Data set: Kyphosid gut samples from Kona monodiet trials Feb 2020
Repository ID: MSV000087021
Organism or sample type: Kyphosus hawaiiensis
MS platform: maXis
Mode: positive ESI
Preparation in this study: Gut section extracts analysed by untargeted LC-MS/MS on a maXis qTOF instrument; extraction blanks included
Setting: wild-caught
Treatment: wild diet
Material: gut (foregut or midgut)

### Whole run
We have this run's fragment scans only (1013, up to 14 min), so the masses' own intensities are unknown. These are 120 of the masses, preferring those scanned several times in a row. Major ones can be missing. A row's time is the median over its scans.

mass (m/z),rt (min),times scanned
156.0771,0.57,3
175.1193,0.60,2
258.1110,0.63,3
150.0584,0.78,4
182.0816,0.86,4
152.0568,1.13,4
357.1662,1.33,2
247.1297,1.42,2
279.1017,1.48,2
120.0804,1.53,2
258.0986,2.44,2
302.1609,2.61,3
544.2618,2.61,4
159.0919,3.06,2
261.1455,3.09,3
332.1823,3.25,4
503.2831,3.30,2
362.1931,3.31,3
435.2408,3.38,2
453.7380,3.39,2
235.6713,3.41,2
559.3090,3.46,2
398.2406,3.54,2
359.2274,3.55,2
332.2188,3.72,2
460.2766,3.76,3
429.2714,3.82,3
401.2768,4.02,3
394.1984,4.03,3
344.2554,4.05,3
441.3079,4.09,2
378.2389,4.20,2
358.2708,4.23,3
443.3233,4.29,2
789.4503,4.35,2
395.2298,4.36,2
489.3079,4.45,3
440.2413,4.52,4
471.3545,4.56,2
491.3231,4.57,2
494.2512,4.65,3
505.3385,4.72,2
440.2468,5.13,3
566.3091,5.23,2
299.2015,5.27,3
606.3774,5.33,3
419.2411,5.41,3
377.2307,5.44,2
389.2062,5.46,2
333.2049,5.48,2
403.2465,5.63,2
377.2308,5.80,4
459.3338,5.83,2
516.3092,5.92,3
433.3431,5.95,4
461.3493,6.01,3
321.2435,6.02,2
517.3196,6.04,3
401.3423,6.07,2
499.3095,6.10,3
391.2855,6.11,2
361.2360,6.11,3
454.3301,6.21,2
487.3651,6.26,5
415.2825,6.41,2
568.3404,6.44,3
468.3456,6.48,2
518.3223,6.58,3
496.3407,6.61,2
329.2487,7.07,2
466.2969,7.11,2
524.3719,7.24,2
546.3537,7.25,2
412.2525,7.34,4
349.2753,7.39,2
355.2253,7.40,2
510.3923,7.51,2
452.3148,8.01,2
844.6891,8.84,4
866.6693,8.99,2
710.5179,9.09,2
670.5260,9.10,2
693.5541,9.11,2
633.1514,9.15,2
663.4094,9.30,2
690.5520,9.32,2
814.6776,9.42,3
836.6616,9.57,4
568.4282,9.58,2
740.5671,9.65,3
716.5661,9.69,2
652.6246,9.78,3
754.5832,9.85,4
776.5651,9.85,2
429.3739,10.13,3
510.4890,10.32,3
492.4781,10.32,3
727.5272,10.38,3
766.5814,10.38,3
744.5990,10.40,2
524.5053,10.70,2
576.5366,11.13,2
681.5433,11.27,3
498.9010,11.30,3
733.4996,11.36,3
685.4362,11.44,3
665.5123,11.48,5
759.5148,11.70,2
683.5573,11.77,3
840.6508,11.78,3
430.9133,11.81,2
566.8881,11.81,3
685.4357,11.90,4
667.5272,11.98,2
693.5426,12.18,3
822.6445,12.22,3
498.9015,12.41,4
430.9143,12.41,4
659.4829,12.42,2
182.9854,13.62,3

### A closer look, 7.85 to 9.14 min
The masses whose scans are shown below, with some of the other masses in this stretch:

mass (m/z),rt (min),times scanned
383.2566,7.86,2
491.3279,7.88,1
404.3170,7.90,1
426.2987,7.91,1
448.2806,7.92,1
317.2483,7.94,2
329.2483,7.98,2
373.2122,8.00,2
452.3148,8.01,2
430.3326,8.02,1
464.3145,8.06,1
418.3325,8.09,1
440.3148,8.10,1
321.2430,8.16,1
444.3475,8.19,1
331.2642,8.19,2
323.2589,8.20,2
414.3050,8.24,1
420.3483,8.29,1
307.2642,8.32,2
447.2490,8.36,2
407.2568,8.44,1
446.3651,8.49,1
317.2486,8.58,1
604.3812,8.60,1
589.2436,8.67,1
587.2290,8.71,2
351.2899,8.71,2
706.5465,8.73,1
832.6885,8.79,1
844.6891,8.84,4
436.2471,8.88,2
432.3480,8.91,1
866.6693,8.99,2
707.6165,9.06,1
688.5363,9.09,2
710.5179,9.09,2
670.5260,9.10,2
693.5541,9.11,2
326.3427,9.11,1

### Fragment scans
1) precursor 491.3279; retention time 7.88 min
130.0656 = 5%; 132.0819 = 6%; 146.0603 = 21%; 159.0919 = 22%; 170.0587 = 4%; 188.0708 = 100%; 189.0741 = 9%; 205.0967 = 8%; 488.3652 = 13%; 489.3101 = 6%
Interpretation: Tentatively the lipid FA 20:4 amide of tryptophan (C31H42N2O3, [M+H]+).
Assigned peaks:
m/z 130.0656 C9H8N+
m/z 146.0603 C9H8NO+
m/z 159.0919 C10H11N2+
m/z 188.0708 C11H10NO2+
m/z 205.0967 C11H13N2O2+

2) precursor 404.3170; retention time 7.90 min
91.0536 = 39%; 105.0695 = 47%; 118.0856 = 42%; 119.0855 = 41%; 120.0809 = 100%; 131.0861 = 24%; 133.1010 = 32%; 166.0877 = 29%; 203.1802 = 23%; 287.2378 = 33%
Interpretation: [M+H]+ of C25H41NO3; probably Phe-C16:0, CCCCCCCCCCCCCCCC(=O)NC(Cc1ccccc1)C(=O)O or a near isomer. Likely class: Carboxylic acids and derivatives.
Assigned peaks:
m/z 91.0536 C7H7+
m/z 105.0695 C8H9+
m/z 118.0856 C5H12NO2+
m/z 119.0855 C9H11+
m/z 120.0809 C8H10N+
m/z 131.0861 C10H11+
m/z 133.1010 C10H13+
m/z 287.2378 C20H31O+ (loss of C5H11NO2)
Structure candidates for C25H41NO3 [M+H]+, most likely first:
Phe-C16:0, CCCCCCCCCCCCCCCC(=O)NC(Cc1ccccc1)C(=O)O: 0.24
something else: 0.76

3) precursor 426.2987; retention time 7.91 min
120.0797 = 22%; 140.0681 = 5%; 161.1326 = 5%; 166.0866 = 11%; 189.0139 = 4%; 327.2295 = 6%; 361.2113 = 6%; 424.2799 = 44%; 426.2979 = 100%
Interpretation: Elutes with scan 2, and together they fit one molecule, C25H41NO3, as [M+H]+ there and [M+Na]+ here. The ion is then C25H41NNaO3+.

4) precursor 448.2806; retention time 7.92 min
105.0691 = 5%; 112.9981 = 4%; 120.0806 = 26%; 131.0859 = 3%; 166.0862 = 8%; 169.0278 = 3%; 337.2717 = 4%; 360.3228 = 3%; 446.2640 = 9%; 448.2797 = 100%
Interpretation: Appears at about the same time as scan 2, and the two masses fit one molecule, C25H41NO3, as [M+H]+ there and [M+2Na-H]+ here. From this scan alone: Small ions: 131.0859 C10H11+, 120.0806 C8H10N+, 105.0691 C8H9+. Commonly read as 120.0806 (phenylalanine immonium), though other structures fit. Candidate ion formulas, none certain: C24H38N3O5+ 0.19.

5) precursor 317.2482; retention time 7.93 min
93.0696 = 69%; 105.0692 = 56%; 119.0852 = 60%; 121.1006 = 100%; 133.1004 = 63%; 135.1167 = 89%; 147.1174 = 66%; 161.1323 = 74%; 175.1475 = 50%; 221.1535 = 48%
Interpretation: Composition C21H33O2+; not identified further.
Assigned peaks:
m/z 93.0696 C7H9+
m/z 105.0692 C8H9+
m/z 119.0852 C9H11+ (loss of C12H22O2)
m/z 121.1006 C9H13+ (loss of C12H20O2)
m/z 133.1004 C10H13+ (loss of C11H20O2)
m/z 135.1167 C10H15+ (loss of C11H18O2)
m/z 147.1174 C11H15+ (loss of C10H18O2)
m/z 161.1323 C12H17+ (loss of C9H16O2)
m/z 175.1475 C13H19+ (loss of C8H14O2)
m/z 221.1535 C14H21O2+ (loss of C7H12)

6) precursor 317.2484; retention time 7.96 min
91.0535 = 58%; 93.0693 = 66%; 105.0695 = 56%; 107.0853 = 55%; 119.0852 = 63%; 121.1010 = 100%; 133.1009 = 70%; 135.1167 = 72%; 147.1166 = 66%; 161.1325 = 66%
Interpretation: Tentatively the lipid FA 20:5 methyl ester (C21H32O2, [M+H]+).
Assigned peaks:
m/z 91.0535 C7H7+
m/z 93.0693 C7H9+
m/z 105.0695 C8H9+
m/z 107.0853 C8H11+
m/z 119.0852 C9H11+ (loss of C12H22O2)
m/z 121.1010 C9H13+ (loss of C12H20O2)
m/z 133.1009 C10H13+ (loss of C11H20O2)
m/z 135.1167 C10H15+ (loss of C11H18O2)
m/z 147.1166 C11H15+ (loss of C10H18O2)
m/z 161.1325 C12H17+ (loss of C9H16O2)

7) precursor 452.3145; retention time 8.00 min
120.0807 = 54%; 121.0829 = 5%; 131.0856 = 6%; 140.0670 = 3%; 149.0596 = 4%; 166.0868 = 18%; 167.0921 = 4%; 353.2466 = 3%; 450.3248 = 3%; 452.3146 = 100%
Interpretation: Tentatively the lipid FA 20:4 amide of phenylalanine (C29H41NO3, [M+H]+).
Assigned peaks:
m/z 120.0807 C8H10N+
m/z 131.0856 C10H11+
m/z 149.0596 C9H9O2+
m/z 166.0868 C9H12NO2+
m/z 353.2466 C24H33O2+ (loss of C5H9NO)
m/z 452.3146 precursor

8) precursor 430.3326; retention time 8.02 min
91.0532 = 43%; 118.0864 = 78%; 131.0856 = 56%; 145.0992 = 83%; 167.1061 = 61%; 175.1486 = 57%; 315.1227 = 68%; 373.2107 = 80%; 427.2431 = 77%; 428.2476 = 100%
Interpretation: Composition C27H44NO3+; not identified further.

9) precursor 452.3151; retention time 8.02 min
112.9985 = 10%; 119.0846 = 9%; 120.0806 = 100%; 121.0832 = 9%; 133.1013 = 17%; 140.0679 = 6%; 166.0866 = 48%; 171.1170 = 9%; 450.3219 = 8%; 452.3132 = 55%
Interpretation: Tentatively the lipid FA 20:4 amide of phenylalanine (C29H41NO3, [M+H]+).
Assigned peaks:
m/z 119.0846 C9H11+
m/z 120.0806 C8H10N+
m/z 133.1013 C10H13+
m/z 166.0866 C9H12NO2+
m/z 171.1170 C13H15+
m/z 452.3132 precursor

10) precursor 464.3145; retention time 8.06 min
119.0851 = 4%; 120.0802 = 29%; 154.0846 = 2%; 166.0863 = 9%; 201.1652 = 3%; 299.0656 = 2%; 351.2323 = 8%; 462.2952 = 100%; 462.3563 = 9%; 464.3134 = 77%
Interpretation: Ion formula probably C28H43NNaO3+. Another ion of the same compound would help confirm this.

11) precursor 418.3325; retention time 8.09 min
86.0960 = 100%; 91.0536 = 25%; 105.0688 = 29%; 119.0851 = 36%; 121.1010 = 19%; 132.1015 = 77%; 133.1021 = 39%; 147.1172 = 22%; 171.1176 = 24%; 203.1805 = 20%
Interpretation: Ion C26H44NO3+, likely [M+H]+ of C26H43NO3; structure open. Likely class: Carboxylic acids and derivatives.
Assigned peaks:
m/z 86.0960 C5H12N+
m/z 91.0536 C7H7+
m/z 105.0688 C8H9+
m/z 119.0851 C9H11+
m/z 121.1010 C9H13+
m/z 132.1015 C6H14NO2+
m/z 147.1172 C11H15+

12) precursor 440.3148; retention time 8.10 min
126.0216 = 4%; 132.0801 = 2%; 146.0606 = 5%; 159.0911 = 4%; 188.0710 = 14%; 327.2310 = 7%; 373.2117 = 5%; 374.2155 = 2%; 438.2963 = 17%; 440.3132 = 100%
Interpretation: Appears at about the same time as scan 11, and the two masses fit one molecule, C26H43NO3, as [M+H]+ there and [M+Na]+ here. That would make the ion C26H43NNaO3+.

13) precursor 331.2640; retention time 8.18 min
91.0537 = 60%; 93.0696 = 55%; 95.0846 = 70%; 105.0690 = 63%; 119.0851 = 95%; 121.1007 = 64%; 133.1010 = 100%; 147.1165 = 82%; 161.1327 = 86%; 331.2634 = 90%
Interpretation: Composition C22H35O2+; not identified further.
Assigned peaks:
m/z 91.0537 C7H7+
m/z 93.0696 C7H9+
m/z 95.0846 C7H11+
m/z 105.0690 C8H9+
m/z 119.0851 C9H11+
m/z 121.1007 C9H13+
m/z 133.1010 C10H13+ (loss of C12H22O2)
m/z 147.1165 C11H15+ (loss of C11H20O2)
m/z 161.1327 C12H17+ (loss of C10H18O2)
m/z 331.2634 precursor

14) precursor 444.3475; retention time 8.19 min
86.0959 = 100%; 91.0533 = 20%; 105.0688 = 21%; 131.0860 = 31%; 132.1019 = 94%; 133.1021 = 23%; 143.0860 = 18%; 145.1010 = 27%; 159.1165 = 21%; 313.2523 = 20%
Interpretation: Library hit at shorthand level: FA 22:5 amide of leucine | C28H45NO3 | [M+H]+. Double-bond position and branching are not determined.
Assigned peaks:
m/z 86.0959 C5H12N+
m/z 91.0533 C7H7+
m/z 105.0688 C8H9+
m/z 131.0860 C10H11+
m/z 132.1019 C6H14NO2+
m/z 143.0860 C11H11+
m/z 145.1010 C11H13+
m/z 159.1165 C12H15+
m/z 313.2523 C22H33O+ (loss of C6H13NO2)

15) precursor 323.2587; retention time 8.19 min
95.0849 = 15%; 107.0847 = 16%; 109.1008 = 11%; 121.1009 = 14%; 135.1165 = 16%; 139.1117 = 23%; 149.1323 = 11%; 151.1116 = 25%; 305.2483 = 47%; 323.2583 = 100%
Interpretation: Ion C20H35O3+, likely [M+H]+ of C20H34O3; structure open.
Assigned peaks:
m/z 95.0849 C7H11+
m/z 107.0847 C8H11+
m/z 109.1008 C8H13+
m/z 121.1009 C9H13+
m/z 135.1165 C10H15+ (loss of C10H20O3)
m/z 139.1117 C9H15O+ (loss of C11H20O2)
m/z 149.1323 C11H17+ (loss of C9H18O3)
m/z 151.1116 C10H15O+ (loss of C10H20O2)
m/z 305.2483 C20H33O2+ (loss of H2O)
m/z 323.2583 precursor
Structure candidates for C20H34O3 [M+H]+, most likely first:
CCCc1oc(CCCCCCCCCCC(=O)O)c(C)c1C: 0.47
CC1=C(CCC(C)CCCC(C)CC(=O)O)C(C)(C)CCC1=O: 0.04
something else: 0.49

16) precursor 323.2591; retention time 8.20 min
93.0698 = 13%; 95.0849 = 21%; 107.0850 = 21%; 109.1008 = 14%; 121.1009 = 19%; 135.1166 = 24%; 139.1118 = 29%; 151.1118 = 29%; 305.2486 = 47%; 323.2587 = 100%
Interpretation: Ion C20H35O3+, likely [M+H]+ of C20H34O3; structure open.
Assigned peaks:
m/z 93.0698 C7H9+
m/z 95.0849 C7H11+
m/z 107.0850 C8H11+
m/z 109.1008 C8H13+
m/z 121.1009 C9H13+
m/z 135.1166 C10H15+ (loss of C10H20O3)
m/z 139.1118 C9H15O+ (loss of C11H20O2)
m/z 151.1118 C10H15O+ (loss of C10H20O2)
m/z 323.2587 precursor
Structure candidates for C20H34O3 [M+H]+, most likely first:
CCCc1oc(CCCCCCCCCCC(=O)O)c(C)c1C: 0.47
CC1=C(CCC(C)CCCC(C)CC(=O)O)C(C)(C)CCC1=O: 0.04
something else: 0.49

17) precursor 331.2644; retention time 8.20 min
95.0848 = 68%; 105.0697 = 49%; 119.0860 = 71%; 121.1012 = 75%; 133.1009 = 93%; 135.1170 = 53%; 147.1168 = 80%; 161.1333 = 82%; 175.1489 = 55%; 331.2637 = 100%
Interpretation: Ion C22H35O2+, likely [M+H]+ of C22H34O2; structure open.
Assigned peaks:
m/z 95.0848 C7H11+
m/z 105.0697 C8H9+
m/z 119.0860 C9H11+
m/z 121.1012 C9H13+
m/z 133.1009 C10H13+ (loss of C12H22O2)
m/z 135.1170 C10H15+ (loss of C12H20O2)
m/z 147.1168 C11H15+ (loss of C11H20O2)
m/z 161.1333 C12H17+ (loss of C10H18O2)
m/z 331.2637 precursor

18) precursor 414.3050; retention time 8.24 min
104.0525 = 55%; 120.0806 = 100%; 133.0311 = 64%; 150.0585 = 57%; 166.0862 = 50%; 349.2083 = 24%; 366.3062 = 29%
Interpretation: Ion C23H44NO3S+, likely [M+H]+ of C23H43NO3S; structure open. Likely class: Carboxylic acids and derivatives.
Assigned peaks:
m/z 104.0525 C4H10NS+
m/z 120.0806 C8H10N+
m/z 133.0311 C5H9O2S+
m/z 150.0585 C5H12NO2S+
m/z 166.0862 C9H12NO2+

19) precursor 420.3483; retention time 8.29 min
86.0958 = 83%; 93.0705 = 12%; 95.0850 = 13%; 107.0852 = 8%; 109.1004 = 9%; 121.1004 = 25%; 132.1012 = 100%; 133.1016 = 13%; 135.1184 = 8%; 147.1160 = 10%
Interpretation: Ion C26H46NO3+, likely [M+H]+ of C26H45NO3; structure open. Likely class: Carboxylic acids and derivatives.
Assigned peaks:
m/z 86.0958 C5H12N+
m/z 93.0705 C7H9+
m/z 95.0850 C7H11+
m/z 107.0852 C8H11+
m/z 109.1004 C8H13+
m/z 121.1004 C9H13+
m/z 132.1012 C6H14NO2+
m/z 147.1160 C11H15+

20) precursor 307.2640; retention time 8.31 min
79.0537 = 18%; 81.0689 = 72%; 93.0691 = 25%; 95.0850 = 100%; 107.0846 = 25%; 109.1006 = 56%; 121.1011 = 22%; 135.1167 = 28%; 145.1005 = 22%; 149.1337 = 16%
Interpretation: Ion C20H35O2+, likely [M+H]+ of C20H34O2; structure open.
Assigned peaks:
m/z 79.0537 C6H7+
m/z 81.0689 C6H9+
m/z 93.0691 C7H9+
m/z 95.0850 C7H11+
m/z 107.0846 C8H11+
m/z 109.1006 C8H13+ (loss of C12H22O2)
m/z 121.1011 C9H13+ (loss of C11H22O2)
m/z 135.1167 C10H15+ (loss of C10H20O2)
m/z 145.1005 C11H13+

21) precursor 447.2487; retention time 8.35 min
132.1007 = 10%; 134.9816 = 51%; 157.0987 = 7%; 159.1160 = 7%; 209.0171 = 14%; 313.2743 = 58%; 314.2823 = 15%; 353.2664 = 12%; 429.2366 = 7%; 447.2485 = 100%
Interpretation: [M+Na]+ of C20H41O7P; a weak lead is CCCCCCCCCCCCCCCC(=O)OCC(O)COP(=O)(O)OC or something close to it. Likely class: Glycerophospholipids.
Assigned peaks:
m/z 134.9816 CH5NaO4P+
m/z 159.1160 C12H15+
m/z 313.2743 C19H37O3+ (loss of CH4NaO4P)
m/z 353.2664 C19H38NaO4+ (loss of CH3O3P)
m/z 429.2366 C20H39NaO6P+ (loss of H2O)
m/z 447.2485 precursor

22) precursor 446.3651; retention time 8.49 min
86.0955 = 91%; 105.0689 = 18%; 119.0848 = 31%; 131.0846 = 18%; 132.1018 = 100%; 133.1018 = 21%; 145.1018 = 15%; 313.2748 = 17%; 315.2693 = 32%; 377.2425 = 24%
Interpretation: C28H47NO3, seen as [M+H]+: FA 22:4 amide of leucine. The chain is known only by its carbons and double bonds.
Assigned peaks:
m/z 86.0955 C5H12N+
m/z 105.0689 C8H9+
m/z 119.0848 C9H11+
m/z 131.0846 C10H11+
m/z 132.1018 C6H14NO2+
m/z 133.1018 C10H13+
m/z 145.1018 C11H13+

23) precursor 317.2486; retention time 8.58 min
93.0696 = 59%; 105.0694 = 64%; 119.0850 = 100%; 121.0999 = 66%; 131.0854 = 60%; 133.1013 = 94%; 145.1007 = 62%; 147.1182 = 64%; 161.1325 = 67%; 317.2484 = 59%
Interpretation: Composition C21H33O2+; not identified further.
Assigned peaks:
m/z 93.0696 C7H9+
m/z 105.0694 C8H9+
m/z 119.0850 C9H11+ (loss of C12H22O2)
m/z 131.0854 C10H11+ (loss of C11H22O2)
m/z 133.1013 C10H13+ (loss of C11H20O2)
m/z 145.1007 C11H13+ (loss of C10H20O2)
m/z 161.1325 C12H17+ (loss of C9H16O2)
m/z 317.2484 precursor

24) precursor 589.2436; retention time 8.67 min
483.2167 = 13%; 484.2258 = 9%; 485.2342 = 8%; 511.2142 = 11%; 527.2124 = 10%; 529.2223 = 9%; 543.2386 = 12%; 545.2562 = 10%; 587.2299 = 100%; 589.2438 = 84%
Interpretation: Ion formula probably C35H33N4O5+.

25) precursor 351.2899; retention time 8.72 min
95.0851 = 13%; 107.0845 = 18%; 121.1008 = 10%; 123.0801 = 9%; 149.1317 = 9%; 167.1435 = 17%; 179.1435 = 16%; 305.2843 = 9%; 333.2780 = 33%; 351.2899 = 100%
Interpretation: [M+H]+ of C22H38O3; a weak lead is 3,4-Dimethyl-5-pentyl-2-furanundecanoic acid, CCCCCc1oc(CCCCCCCCCCC(=O)O)c(C)c1C or something close to it.
Assigned peaks:
m/z 95.0851 C7H11+
m/z 107.0845 C8H11+
m/z 121.1008 C9H13+
m/z 123.0801 C8H11O+
m/z 149.1317 C11H17+
m/z 167.1435 C11H19O+ (loss of C11H20O2)
m/z 179.1435 C12H19O+ (loss of C10H20O2)
m/z 305.2843 C21H37O+ (loss of CH2O2)
m/z 333.2780 C22H37O2+ (loss of H2O)
m/z 351.2899 precursor
Structure candidates for C22H38O3 [M+H]+, most likely first:
3,4-Dimethyl-5-pentyl-2-furanundecanoic acid, CCCCCc1oc(CCCCCCCCCCC(=O)O)c(C)c1C: 0.41
11-(5-hexyl-4-methylfuran-2-yl)undecanoic acid, CCCCCCc1oc(CCCCCCCCCCC(=O)O)cc1C: 0.04
something else: 0.55

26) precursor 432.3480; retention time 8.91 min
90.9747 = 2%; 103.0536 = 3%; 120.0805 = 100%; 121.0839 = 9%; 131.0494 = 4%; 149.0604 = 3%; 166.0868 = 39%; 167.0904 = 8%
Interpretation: C27H45NO3, [M+H]+, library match (level 2). SMILES CCCCCCCCCCCCCCCCCC(=O)NC(Cc1ccccc1)C(=O)O Branching and double-bond position are not determined by this spectrum.
Assigned peaks:
m/z 103.0536 C8H7+
m/z 120.0805 C8H10N+
m/z 131.0494 C9H7O+
m/z 149.0604 C9H9O2+
m/z 166.0868 C9H12NO2+

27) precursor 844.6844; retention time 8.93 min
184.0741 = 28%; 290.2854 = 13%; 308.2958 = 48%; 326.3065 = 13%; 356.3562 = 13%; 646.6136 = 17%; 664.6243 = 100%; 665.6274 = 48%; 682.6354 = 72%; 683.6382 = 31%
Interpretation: Tentatively the lipid HexCer 42:1;O4 (C48H93NO10, [M+H]+).

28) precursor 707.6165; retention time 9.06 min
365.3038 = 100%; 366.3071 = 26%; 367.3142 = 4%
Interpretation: Composition C42H84NaO6+; not identified further.

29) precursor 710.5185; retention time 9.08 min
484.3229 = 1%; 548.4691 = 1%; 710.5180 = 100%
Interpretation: Tentatively the lipid HexCer 32:1;O3 (C38H73NO9, [M+Na]+). Another ion of the same compound would help confirm this.
Assigned peaks:
m/z 484.3229 C24H47NNaO7+
m/z 710.5180 precursor

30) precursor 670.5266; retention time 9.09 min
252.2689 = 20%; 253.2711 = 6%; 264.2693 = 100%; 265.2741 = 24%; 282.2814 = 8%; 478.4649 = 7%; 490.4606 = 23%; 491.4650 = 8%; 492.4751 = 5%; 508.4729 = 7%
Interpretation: Lipid: HexCer 18:1;O2/14:1 (C38H71NO8, [M+H]+).
Assigned peaks:
m/z 252.2689 C17H34N+
m/z 264.2693 C18H34N+
m/z 490.4606 C32H60NO2+ (loss of C6H12O6)
m/z 492.4751 C32H62NO2+ (loss of C6H10O6)
m/z 508.4729 C32H62NO3+ (loss of C6H10O5)

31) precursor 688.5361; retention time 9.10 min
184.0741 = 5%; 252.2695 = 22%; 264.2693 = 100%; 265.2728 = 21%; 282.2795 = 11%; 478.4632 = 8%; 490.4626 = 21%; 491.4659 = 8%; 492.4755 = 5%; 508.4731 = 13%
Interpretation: Comes out with scan 29, and the two masses fit one molecule, C38H73NO9, as [M+Na]+ there and [M+H]+ here. Tentatively the lipid HexCer 32:1;O3 (C38H73NO9, [M+H]+).
Assigned peaks:
m/z 264.2693 C18H34N+
m/z 282.2795 C18H36NO+
m/z 478.4632 C31H60NO2+
m/z 490.4626 C32H60NO2+ (loss of C6H14O7)
m/z 492.4755 C32H62NO2+ (loss of C6H12O7)
m/z 508.4731 C32H62NO3+ (loss of C6H12O6)

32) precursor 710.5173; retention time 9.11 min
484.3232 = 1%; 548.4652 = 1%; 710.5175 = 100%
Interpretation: Tentatively the lipid HexCer 32:1;O3 (C38H73NO9, [M+Na]+). Another ion of the same compound would help confirm this.
Assigned peaks:
m/z 484.3232 C24H47NNaO7+
m/z 548.4652 C32H63NNaO4+ (loss of C6H10O5)
m/z 710.5175 precursor

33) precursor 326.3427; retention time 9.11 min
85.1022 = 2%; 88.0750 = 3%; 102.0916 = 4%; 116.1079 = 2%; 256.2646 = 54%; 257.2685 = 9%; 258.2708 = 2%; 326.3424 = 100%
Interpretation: Composition C21H44NO+; not identified further. A better scan would help confirm this.

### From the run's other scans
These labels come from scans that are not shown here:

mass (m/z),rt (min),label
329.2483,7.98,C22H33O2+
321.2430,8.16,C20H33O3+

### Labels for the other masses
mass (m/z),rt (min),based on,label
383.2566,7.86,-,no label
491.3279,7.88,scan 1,"tentatively FA 20:4 amide of tryptophan, C31H42N2O3 [M+H]+"
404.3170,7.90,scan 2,"likely Phe-C16:0 or an isomer, C25H41NO3 [M+H]+"
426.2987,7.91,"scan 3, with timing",probably [M+Na]+ of the molecule that gives 404.3170 (likely Phe-C16:0 or an isomer)
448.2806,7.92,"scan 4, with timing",probably [M+2Na-H]+ of the molecule that gives 404.3170 (likely Phe-C16:0 or an isomer)
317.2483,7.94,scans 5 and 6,"tentatively FA 20:5 methyl ester, C21H32O2 [M+H]+"
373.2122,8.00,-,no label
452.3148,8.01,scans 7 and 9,"tentatively FA 20:4 amide of phenylalanine, C29H41NO3 [M+H]+"
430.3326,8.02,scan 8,probably C27H44NO3+
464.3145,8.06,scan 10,tentatively C28H43NNaO3+
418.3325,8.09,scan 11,probably C26H43NO3 [M+H]+
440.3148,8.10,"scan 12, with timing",probably [M+Na]+ of the molecule that gives 418.3325 (C26H43NO3)
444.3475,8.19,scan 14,"putatively FA 22:5 amide of leucine, C28H45NO3 [M+H]+"
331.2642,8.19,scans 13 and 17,probably C22H34O2 [M+H]+
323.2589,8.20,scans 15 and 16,probably C20H34O3 [M+H]+
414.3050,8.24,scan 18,probably C23H43NO3S [M+H]+
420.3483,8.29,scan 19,probably C26H45NO3 [M+H]+
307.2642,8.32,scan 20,probably C20H34O2 [M+H]+
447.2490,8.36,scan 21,"tentatively CCCCCCCCCCCCCCCC(=O)OCC(O)COP(=O)(O)OC or an isomer, C20H41O7P [M+Na]+"
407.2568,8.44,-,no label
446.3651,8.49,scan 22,"putatively FA 22:4 amide of leucine, C28H47NO3 [M+H]+"
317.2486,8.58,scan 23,C21H33O2+
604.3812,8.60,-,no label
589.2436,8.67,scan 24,tentatively C35H33N4O5+
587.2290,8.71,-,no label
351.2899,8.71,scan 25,"tentatively 3,4-Dimethyl-5-pentyl-2-furanundecanoic acid or an isomer, C22H38O3 [M+H]+"
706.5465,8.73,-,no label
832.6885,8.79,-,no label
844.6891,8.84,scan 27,"tentatively HexCer 42:1;O4, C48H93NO10 [M+H]+"
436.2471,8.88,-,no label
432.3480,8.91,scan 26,"putatively CCCCCCCCCCCCCCCCCC(=O)NC(Cc1ccccc1)C(=O)O or an isomer, C27H45NO3 [M+H]+"
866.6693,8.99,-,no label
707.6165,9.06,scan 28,C42H84NaO6+
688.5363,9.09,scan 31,"tentatively HexCer 32:1;O3, C38H73NO9 [M+H]+"
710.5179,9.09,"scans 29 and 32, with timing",probably [M+Na]+ of the molecule that gives 688.5363 (tentatively HexCer 32:1;O3)
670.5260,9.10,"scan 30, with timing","HexCer 18:1;O2/14:1, C38H71NO8 [M+H]+, though it may just be [M+H-H2O]+ of the molecule that gives 688.5363 (tentatively HexCer 32:1;O3)"
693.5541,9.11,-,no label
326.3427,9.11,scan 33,probably C21H44NO+

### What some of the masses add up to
- At 7.90 min, 3 masses probably come from one molecule, likely Phe-C16:0 or an isomer (C25H41NO3): 404.3170 [M+H]+, 426.2987 [M+Na]+ and 448.2806 [M+2Na-H]+.
- At 8.09 min, 2 masses probably come from one molecule, C26H43NO3: 418.3325 [M+H]+ and 440.3148 [M+Na]+.
- At 9.09 min, 2 masses probably come from one molecule, tentatively HexCer 32:1;O3 (C38H73NO9): 688.5363 [M+H]+ and 710.5179 [M+Na]+.